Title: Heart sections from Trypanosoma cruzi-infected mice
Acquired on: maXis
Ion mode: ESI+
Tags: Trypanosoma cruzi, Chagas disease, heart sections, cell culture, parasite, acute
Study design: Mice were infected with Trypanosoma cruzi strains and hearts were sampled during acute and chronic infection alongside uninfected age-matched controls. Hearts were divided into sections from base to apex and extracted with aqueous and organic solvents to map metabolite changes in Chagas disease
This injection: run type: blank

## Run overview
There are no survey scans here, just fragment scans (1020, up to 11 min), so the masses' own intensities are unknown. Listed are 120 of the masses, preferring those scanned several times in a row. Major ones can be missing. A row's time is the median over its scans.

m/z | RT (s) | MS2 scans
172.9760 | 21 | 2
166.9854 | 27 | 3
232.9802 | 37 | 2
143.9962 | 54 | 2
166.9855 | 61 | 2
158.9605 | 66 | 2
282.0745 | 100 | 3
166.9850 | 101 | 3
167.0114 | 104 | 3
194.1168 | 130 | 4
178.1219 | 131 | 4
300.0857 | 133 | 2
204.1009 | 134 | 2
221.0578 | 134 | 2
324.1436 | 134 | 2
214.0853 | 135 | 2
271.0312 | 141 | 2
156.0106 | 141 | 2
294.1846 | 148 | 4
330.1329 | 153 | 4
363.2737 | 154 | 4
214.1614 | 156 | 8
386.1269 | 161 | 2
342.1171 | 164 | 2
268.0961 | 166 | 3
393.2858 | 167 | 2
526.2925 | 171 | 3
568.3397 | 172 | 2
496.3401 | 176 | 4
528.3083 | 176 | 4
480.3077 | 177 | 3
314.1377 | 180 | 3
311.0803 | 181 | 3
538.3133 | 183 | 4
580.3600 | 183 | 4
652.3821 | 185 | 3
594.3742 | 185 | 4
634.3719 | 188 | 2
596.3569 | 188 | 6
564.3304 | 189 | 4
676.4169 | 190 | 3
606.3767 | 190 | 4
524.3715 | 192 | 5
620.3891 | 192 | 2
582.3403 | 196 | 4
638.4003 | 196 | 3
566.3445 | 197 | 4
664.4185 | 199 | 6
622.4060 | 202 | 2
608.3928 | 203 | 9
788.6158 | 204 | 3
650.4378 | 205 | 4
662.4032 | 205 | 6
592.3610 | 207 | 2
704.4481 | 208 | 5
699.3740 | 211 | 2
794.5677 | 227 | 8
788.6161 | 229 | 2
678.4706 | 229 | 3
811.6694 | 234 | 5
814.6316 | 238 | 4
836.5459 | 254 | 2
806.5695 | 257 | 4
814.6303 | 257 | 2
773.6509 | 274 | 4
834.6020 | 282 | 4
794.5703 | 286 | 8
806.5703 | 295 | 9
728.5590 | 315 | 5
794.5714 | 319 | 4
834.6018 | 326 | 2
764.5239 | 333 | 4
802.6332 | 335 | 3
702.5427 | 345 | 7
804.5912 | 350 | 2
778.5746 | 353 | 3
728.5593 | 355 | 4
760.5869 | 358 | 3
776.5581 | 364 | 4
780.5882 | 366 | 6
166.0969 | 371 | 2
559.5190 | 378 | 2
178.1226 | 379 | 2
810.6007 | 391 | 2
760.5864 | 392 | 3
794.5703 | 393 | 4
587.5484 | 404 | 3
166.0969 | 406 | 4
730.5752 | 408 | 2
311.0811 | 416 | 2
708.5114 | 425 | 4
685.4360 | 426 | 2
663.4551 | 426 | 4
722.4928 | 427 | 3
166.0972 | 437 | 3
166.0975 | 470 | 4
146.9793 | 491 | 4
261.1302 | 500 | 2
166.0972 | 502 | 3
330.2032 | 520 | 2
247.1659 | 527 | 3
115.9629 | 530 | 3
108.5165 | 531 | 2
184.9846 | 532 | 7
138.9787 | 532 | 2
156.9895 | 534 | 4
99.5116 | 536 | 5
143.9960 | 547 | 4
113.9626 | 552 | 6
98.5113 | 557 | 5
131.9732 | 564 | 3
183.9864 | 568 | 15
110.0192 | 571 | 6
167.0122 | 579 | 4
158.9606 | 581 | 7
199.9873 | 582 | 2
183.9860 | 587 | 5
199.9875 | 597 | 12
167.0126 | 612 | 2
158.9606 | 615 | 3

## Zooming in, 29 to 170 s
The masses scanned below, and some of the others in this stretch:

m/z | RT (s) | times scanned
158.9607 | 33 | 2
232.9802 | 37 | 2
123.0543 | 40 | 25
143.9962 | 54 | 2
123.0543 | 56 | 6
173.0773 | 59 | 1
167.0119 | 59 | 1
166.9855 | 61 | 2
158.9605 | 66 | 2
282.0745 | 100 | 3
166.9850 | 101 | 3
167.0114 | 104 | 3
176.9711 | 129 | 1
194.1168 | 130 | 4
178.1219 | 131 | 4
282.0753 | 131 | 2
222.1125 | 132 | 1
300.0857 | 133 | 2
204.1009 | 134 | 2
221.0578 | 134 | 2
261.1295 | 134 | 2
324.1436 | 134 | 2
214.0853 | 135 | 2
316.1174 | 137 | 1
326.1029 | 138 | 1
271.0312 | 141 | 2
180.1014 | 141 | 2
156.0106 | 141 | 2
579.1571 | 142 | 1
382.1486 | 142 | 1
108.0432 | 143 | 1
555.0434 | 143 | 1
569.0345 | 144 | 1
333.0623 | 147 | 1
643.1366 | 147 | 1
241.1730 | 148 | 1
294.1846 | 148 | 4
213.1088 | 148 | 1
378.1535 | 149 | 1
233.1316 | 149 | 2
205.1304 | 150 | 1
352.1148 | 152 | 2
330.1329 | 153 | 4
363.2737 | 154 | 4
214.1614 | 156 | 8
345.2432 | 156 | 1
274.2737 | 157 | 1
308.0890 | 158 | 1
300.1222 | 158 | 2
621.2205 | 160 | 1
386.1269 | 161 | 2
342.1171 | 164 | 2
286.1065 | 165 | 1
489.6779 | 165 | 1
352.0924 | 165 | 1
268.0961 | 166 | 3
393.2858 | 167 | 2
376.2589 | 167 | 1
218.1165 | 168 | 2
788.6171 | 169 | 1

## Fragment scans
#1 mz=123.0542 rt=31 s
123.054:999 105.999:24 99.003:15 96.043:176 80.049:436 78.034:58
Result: Likely Nicotinamide, NC(=O)c1cccnc1 (C6H6N2O, [M+H]+). (p = 0.89).
Fragment ions: 123.054: C6H7N2O+ (precursor) | 96.043: C5H6NO+ loss of HCN | 80.049: C5H6N+ loss of HNCO | 78.034: C5H4N+ loss of CH3NO
Chance of each structure for C6H6N2O [M+H]+: 0.89 Nicotinamide, NC(=O)c1cccnc1 | 0.11 not listed

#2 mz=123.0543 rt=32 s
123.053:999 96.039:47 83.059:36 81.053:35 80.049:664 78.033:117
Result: Likely Nicotinamide, NC(=O)c1cccnc1 (C6H6N2O, [M+H]+). (p = 0.89).
Fragment ions: 123.053: C6H7N2O+ (precursor) | 80.049: C5H6N+ loss of HNCO | 78.033: C5H4N+ loss of CH3NO
Chance of each structure for C6H6N2O [M+H]+: 0.89 Nicotinamide, NC(=O)c1cccnc1 | 0.11 not listed

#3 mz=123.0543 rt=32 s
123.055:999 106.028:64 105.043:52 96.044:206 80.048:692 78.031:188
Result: Likely Nicotinamide, NC(=O)c1cccnc1 (C6H6N2O, [M+H]+). This scan alone may not settle the call. (p = 0.73).
Fragment ions: 123.055: C6H7N2O+ (precursor) | 106.028: C6H4NO+ loss of NH3 | 105.043: C6H5N2+ loss of H2O | 96.044: C5H6NO+ loss of HCN | 80.048: C5H6N+ loss of HNCO
Chance of each structure for C6H6N2O [M+H]+: 0.73 Nicotinamide, NC(=O)c1cccnc1 | 0.27 not listed

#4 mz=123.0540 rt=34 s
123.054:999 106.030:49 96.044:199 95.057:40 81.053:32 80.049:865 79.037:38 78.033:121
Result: Mass differences fit CH3NO to 78.033. Fragments with one fitting formula: 96.044 C5H6NO+, 80.049 C5H6N+, 78.033 C5H4N+.

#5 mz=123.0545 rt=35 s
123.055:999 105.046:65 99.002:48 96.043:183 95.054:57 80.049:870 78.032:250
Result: Likely Nicotinamide, NC(=O)c1cccnc1 (C6H6N2O, [M+H]+). This scan alone may not settle the call. (p = 0.73).
Fragment ions: 123.055: C6H7N2O+ (precursor) | 80.049: C5H6N+ loss of HNCO
Chance of each structure for C6H6N2O [M+H]+: 0.73 Nicotinamide, NC(=O)c1cccnc1 | 0.27 not listed

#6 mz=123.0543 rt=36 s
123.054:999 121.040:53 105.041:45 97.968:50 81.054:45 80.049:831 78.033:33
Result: Likely Nicotinamide, NC(=O)c1cccnc1 (C6H6N2O, [M+H]+). (p = 0.86).
Fragment ions: 123.054: C6H7N2O+ (precursor) | 80.049: C5H6N+ loss of HNCO
Chance of each structure for C6H6N2O [M+H]+: 0.86 Nicotinamide, NC(=O)c1cccnc1 | 0.14 not listed

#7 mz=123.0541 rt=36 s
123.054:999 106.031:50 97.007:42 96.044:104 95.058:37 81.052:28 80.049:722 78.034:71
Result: Mass differences fit HNCO to 80.049. Fragments with one fitting formula: 96.044 C5H6NO+, 80.049 C5H6N+, 78.034 C5H4N+.

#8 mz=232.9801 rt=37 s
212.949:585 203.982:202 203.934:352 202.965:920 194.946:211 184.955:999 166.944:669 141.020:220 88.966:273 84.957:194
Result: Likely inorganic or metal-containing ion. (p = 0.65)

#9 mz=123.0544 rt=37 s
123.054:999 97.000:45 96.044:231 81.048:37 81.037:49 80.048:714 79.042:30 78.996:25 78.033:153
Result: Likely Nicotinamide, NC(=O)c1cccnc1 (C6H6N2O, [M+H]+). (p = 0.77). Likely class: Pyridines and derivatives. This scan alone may not settle the call.
Fragment ions: 123.054: C6H7N2O+ (precursor) | 96.044: C5H6NO+ loss of HCN | 80.048: C5H6N+ loss of HNCO | 78.033: C5H4N+ loss of CH3NO
Chance of each structure for C6H6N2O [M+H]+: 0.77 Nicotinamide, NC(=O)c1cccnc1 | 0.23 not listed

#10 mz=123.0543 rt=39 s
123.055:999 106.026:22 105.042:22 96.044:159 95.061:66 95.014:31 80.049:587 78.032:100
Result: Likely Nicotinamide, NC(=O)c1cccnc1 (C6H6N2O, [M+H]+). (p = 0.89).
Fragment ions: 123.055: C6H7N2O+ (precursor) | 96.044: C5H6NO+ loss of HCN | 80.049: C5H6N+ loss of HNCO | 78.032: C5H4N+ loss of CH3NO
Chance of each structure for C6H6N2O [M+H]+: 0.89 Nicotinamide, NC(=O)c1cccnc1 | 0.11 not listed

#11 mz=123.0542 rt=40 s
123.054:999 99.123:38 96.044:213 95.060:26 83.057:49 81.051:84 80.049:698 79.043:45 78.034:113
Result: Likely Nicotinamide, NC(=O)c1cccnc1 (C6H6N2O, [M+H]+). (p = 0.89).
Fragment ions: 123.054: C6H7N2O+ (precursor) | 96.044: C5H6NO+ loss of HCN | 80.049: C5H6N+ loss of HNCO | 78.034: C5H4N+ loss of CH3NO
Chance of each structure for C6H6N2O [M+H]+: 0.89 Nicotinamide, NC(=O)c1cccnc1 | 0.11 not listed

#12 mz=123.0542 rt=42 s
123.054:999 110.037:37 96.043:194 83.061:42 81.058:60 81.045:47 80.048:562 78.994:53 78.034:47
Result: Mass differences fit HCN to 96.043, HNCO to 80.048.

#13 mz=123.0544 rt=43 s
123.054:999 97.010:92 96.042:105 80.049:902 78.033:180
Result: Likely Nicotinamide, NC(=O)c1cccnc1 (C6H6N2O, [M+H]+). (p = 0.89).
Fragment ions: 123.054: C6H7N2O+ (precursor) | 80.049: C5H6N+ loss of HNCO | 78.033: C5H4N+ loss of CH3NO
Chance of each structure for C6H6N2O [M+H]+: 0.89 Nicotinamide, NC(=O)c1cccnc1 | 0.11 not listed

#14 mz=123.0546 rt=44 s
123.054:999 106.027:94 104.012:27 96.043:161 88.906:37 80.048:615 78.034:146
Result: Likely Nicotinamide, NC(=O)c1cccnc1 (C6H6N2O, [M+H]+). (p = 0.89).
Fragment ions: 123.054: C6H7N2O+ (precursor) | 80.048: C5H6N+ loss of HNCO | 78.034: C5H4N+ loss of CH3NO
Chance of each structure for C6H6N2O [M+H]+: 0.89 Nicotinamide, NC(=O)c1cccnc1 | 0.11 not listed

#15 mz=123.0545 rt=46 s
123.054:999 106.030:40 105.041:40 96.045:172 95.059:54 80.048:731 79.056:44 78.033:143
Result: Likely Nicotinamide, NC(=O)c1cccnc1 (C6H6N2O, [M+H]+). (p = 0.89).
Fragment ions: 123.054: C6H7N2O+ (precursor) | 95.059: C5H7N2+ loss of CO | 80.048: C5H6N+ loss of HNCO | 78.033: C5H4N+ loss of CH3NO
Chance of each structure for C6H6N2O [M+H]+: 0.89 Nicotinamide, NC(=O)c1cccnc1 | 0.11 not listed

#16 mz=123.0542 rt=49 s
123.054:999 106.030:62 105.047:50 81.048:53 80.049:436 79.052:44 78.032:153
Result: Mass differences fit HNCO to 80.049, CH3NO to 78.032. Fragments with one fitting formula: 80.049 C5H6N+.

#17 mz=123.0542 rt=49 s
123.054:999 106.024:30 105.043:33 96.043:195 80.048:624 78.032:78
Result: Mass differences fit HCN to 96.043, HNCO to 80.048, CH3NO to 78.032. Fragments with one fitting formula: 80.048 C5H6N+.

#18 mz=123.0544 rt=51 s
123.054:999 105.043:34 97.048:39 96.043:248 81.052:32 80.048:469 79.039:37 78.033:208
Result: Mass differences fit HCN to 96.043, HNCO to 80.048, CH3NO to 78.033. Fragments with one fitting formula: 78.033 C5H4N+.

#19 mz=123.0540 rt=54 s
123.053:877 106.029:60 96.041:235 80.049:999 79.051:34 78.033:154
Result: Mass differences fit HNCO to 80.049, CH3NO to 78.033. Fragments with one fitting formula: 80.049 C5H6N+, 78.033 C5H4N+.

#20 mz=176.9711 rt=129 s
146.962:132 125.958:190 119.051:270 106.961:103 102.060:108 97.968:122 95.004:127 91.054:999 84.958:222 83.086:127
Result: No annotation.

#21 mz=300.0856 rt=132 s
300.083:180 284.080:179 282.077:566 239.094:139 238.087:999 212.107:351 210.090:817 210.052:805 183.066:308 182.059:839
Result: Composition C16H14NO5+; not identified further. This scan alone may not settle the call.

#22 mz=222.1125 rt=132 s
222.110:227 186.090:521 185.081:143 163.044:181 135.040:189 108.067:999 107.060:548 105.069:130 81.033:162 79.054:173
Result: Tentative composition C12H16NO3+. Much of the strong signal is not assigned to this ion.

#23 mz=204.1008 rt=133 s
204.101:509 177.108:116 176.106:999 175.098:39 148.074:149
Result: C12H14NO2+; most likely C12H13NO2 as [M+H]+. No structure assigned. (p = 0.83).
Fragment ions: 204.101: C12H14NO2+ (precursor) | 176.106: C11H14NO+ loss of CO
Chance of each structure for C12H13NO2 [M+H]+: 0.37 1-ethyl-5-hydroxy-2-methylindole-3-carbaldehyde, CCn1c(C)c(C=O)c2cc(O)ccc21 | 0.63 not listed

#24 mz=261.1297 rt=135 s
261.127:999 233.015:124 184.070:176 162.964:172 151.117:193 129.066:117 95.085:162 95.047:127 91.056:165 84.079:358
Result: Fragments with one fitting formula: 95.085 C7H11+.

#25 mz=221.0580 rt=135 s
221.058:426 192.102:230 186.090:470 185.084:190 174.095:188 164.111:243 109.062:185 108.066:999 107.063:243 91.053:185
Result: Tentative composition C10H10ClN4+. This spectrum alone may not be enough to confirm it. Much of the strong signal is not assigned to this ion.

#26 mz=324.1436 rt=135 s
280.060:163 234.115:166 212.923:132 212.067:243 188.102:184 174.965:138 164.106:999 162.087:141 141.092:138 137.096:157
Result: Tentative composition C16H22NO6+.

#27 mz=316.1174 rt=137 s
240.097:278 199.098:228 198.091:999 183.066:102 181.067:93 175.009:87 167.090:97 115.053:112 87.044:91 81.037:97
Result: Tentative composition C17H18NO5+.

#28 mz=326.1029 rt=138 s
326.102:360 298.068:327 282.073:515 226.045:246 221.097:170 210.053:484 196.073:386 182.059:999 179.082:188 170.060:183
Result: No annotation.

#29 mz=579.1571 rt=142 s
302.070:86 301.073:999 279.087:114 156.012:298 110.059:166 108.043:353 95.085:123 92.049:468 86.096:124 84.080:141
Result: Fragments with one fitting formula: 110.059 C6H8NO+, 95.085 C7H11+, 92.049 C6H6N+, 86.096 C5H12N+, 84.080 C5H10N+.

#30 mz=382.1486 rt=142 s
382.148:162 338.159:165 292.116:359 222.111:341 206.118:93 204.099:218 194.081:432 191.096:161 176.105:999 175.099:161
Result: Not annotated.

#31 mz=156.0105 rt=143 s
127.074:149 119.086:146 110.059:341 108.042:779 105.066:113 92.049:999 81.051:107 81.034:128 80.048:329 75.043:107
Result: Composition C6H6NO2S+; not identified further. This scan alone may not settle the call. Much of the strong signal is not assigned to this ion.

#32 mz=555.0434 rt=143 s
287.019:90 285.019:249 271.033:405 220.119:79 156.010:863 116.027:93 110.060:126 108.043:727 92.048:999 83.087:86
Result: Fragments with one fitting formula: 110.060 C6H8NO+, 92.048 C6H6N+.

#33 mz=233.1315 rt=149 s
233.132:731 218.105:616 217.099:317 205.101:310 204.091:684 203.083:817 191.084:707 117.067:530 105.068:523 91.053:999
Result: Composition C18H17+; not identified further. This scan alone may not settle the call.

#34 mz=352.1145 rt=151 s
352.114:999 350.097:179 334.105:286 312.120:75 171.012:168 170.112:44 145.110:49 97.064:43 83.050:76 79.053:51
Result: Composition C18H19NNaO5+; not identified further. This ion alone may not settle the call.

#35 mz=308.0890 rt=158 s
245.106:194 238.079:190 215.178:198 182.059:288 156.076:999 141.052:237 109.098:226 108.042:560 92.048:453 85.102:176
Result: Tentative composition C16H15NNaO4+. This ion alone may not settle the call.

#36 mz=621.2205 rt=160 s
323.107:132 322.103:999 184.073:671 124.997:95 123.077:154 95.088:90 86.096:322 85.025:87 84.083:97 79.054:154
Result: Fragments with one fitting formula: 86.096 C5H12N+, 79.054 C6H7+.

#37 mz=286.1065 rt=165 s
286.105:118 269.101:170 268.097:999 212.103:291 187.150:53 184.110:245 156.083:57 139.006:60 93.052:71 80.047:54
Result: Tentative composition C16H16NO4+. This scan alone may not settle the call.

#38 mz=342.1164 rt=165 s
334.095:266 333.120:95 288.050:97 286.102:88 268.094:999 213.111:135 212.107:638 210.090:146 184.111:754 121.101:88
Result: Fragments with one fitting formula: 121.101 C9H13+.

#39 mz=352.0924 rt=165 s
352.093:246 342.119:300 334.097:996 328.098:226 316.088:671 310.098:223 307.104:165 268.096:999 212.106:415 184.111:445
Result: Tentative composition C18H19KNO4+. This scan alone may not settle the call.

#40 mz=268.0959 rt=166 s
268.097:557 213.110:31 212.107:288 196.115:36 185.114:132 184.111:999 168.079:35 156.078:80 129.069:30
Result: Tentative formulas, best first: C16H14NO3+, score 0.76. If right, neutral C16H13NO3, [M+H]+.

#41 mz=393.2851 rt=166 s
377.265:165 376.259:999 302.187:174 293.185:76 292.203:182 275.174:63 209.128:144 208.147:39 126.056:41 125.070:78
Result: [M+NH4]+ of C21H33N3O3; best candidate, uncertain: CC(C)(C)C(=O)Nc1cc(NC(=O)C(C)(C)C)cc(NC(=O)C(C)(C)C)c1. (p = 0.65).
Fragment ions: 377.265: C21H35N3O3+• | 376.259: C21H34N3O3+ loss of NH3 | 302.187: C19H26O3+• | 293.185: C16H25N2O3+ loss of C5H12N2 | 275.174: C16H23N2O2+ loss of C5H14N2O | 125.070: C6H9N2O+
Chance of each structure for C21H33N3O3 [M+NH4]+: 0.65 CC(C)(C)C(=O)Nc1cc(NC(=O)C(C)(C)C)cc(NC(=O)C(C)(C)C)c1 | 0.05 N-[3,5-bis(2-methylbutanoylamino)phenyl]-2-methylbutanamide, CCC(C)C(=O)Nc1cc(NC(=O)C(C)CC)cc(NC(=O)C(C)CC)c1 | 0.30 not listed

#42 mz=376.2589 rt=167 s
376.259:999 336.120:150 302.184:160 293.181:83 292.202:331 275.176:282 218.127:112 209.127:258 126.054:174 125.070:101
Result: Elutes with scan 41, and the two masses fit one molecule, C21H33N3O3, as [M+NH4]+ there and [M+H]+ here. So this ion is probably C21H34N3O3+.
Fragment ions: 376.259: C21H34N3O3+ (precursor) | 302.184: C17H24N3O2+ loss of C4H10O | 292.202: C18H28O3+• | 218.127: C12H16N3O+ loss of C9H18O2 | 209.127: C11H17N2O2+ loss of C10H17NO | 126.054: C6H8NO2+ | 125.070: C6H9N2O+
Chance of each structure for C21H33N3O3 [M+H]+: 0.38 CC(C)(C)C(=O)Nc1cc(NC(=O)C(C)(C)C)cc(NC(=O)C(C)(C)C)c1 | 0.62 not listed

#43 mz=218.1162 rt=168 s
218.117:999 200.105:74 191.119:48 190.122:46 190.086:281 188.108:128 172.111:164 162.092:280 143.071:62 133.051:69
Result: Tentative composition C13H16NO2+.

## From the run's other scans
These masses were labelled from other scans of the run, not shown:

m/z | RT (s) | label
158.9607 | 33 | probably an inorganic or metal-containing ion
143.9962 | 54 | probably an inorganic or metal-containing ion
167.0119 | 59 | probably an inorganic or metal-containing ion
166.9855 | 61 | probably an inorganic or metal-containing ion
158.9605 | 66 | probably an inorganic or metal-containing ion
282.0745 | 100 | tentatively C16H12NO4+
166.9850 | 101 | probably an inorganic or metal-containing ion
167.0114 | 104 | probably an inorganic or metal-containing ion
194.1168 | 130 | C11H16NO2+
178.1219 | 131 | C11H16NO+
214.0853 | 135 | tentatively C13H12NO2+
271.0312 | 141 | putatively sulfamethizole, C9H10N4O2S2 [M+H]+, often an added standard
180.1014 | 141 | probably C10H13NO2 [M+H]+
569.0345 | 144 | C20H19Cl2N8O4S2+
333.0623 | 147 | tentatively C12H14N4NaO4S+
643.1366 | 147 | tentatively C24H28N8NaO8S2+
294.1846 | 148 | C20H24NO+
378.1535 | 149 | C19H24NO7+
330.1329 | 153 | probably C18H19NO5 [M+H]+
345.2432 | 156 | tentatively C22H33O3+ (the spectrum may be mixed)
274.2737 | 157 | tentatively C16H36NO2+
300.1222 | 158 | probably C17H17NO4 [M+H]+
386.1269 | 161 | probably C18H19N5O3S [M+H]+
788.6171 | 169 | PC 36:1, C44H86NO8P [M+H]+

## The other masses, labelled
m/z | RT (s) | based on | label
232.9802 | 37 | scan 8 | probably an inorganic or metal-containing ion
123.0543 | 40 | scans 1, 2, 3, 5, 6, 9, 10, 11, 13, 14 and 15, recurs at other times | likely Nicotinamide, C6H6N2O [M+H]+ (perhaps background, or a peak's tail)
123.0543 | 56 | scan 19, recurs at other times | not assigned (perhaps background, or a peak's tail)
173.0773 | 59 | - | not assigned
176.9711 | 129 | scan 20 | not assigned
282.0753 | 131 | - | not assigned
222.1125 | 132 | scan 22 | tentatively C12H16NO3+ (the spectrum may be mixed)
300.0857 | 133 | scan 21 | probably C16H14NO5+
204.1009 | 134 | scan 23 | probably C12H13NO2 [M+H]+
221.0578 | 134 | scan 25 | tentatively C10H10ClN4+ (the spectrum may be mixed)
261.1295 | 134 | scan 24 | not assigned
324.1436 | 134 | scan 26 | tentatively C16H22NO6+
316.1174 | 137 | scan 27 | tentatively C17H18NO5+
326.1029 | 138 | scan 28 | not assigned
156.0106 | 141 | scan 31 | probably C6H6NO2S+ (the spectrum may be mixed)
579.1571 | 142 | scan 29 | not assigned
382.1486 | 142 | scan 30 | not assigned
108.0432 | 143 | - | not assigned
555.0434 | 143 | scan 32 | not assigned
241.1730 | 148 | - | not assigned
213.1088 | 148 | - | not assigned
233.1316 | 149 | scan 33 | probably C18H17+
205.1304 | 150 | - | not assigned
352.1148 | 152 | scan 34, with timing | probably [M+Na]+ of the molecule that gives 330.1329 (C18H19NO5)
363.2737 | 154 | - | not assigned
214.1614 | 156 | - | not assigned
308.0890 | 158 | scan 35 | tentatively C16H15NNaO4+
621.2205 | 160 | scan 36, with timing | probably [2M+Na]+ of the molecule that gives 300.1222 (C17H17NO4)
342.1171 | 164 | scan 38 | not assigned
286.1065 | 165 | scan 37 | tentatively C16H16NO4+
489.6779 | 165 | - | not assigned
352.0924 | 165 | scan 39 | tentatively C18H19KNO4+
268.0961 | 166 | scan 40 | not assigned
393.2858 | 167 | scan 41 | tentatively CC(C)(C)C(=O)Nc1cc(NC(=O)C(C)(C)C)cc(NC(=O)C(C)(C)C)c1, C21H33N3O3 [M+NH4]+, usually a lab contaminant
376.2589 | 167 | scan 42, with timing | probably [M+H]+ of the molecule that gives 393.2858 (C21H33N3O3), usually a lab contaminant
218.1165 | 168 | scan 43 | tentatively C13H16NO2+

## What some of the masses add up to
- At 153 s, 2 masses probably come from one molecule, C18H19NO5: 330.1329 [M+H]+ and 352.1148 [M+Na]+.
- At 158 s, 2 masses probably come from one molecule, C17H17NO4: 300.1222 [M+H]+ and 621.2205 [2M+Na]+.
- At 167 s, 2 masses probably come from one molecule, tentatively CC(C)(C)C(=O)Nc1cc(NC(=O)C(C)(C)C)cc(NC(=O)C(C)(C)C)c1 (C21H33N3O3), usually a lab contaminant: 393.2858 [M+NH4]+ and 376.2589 [M+H]+.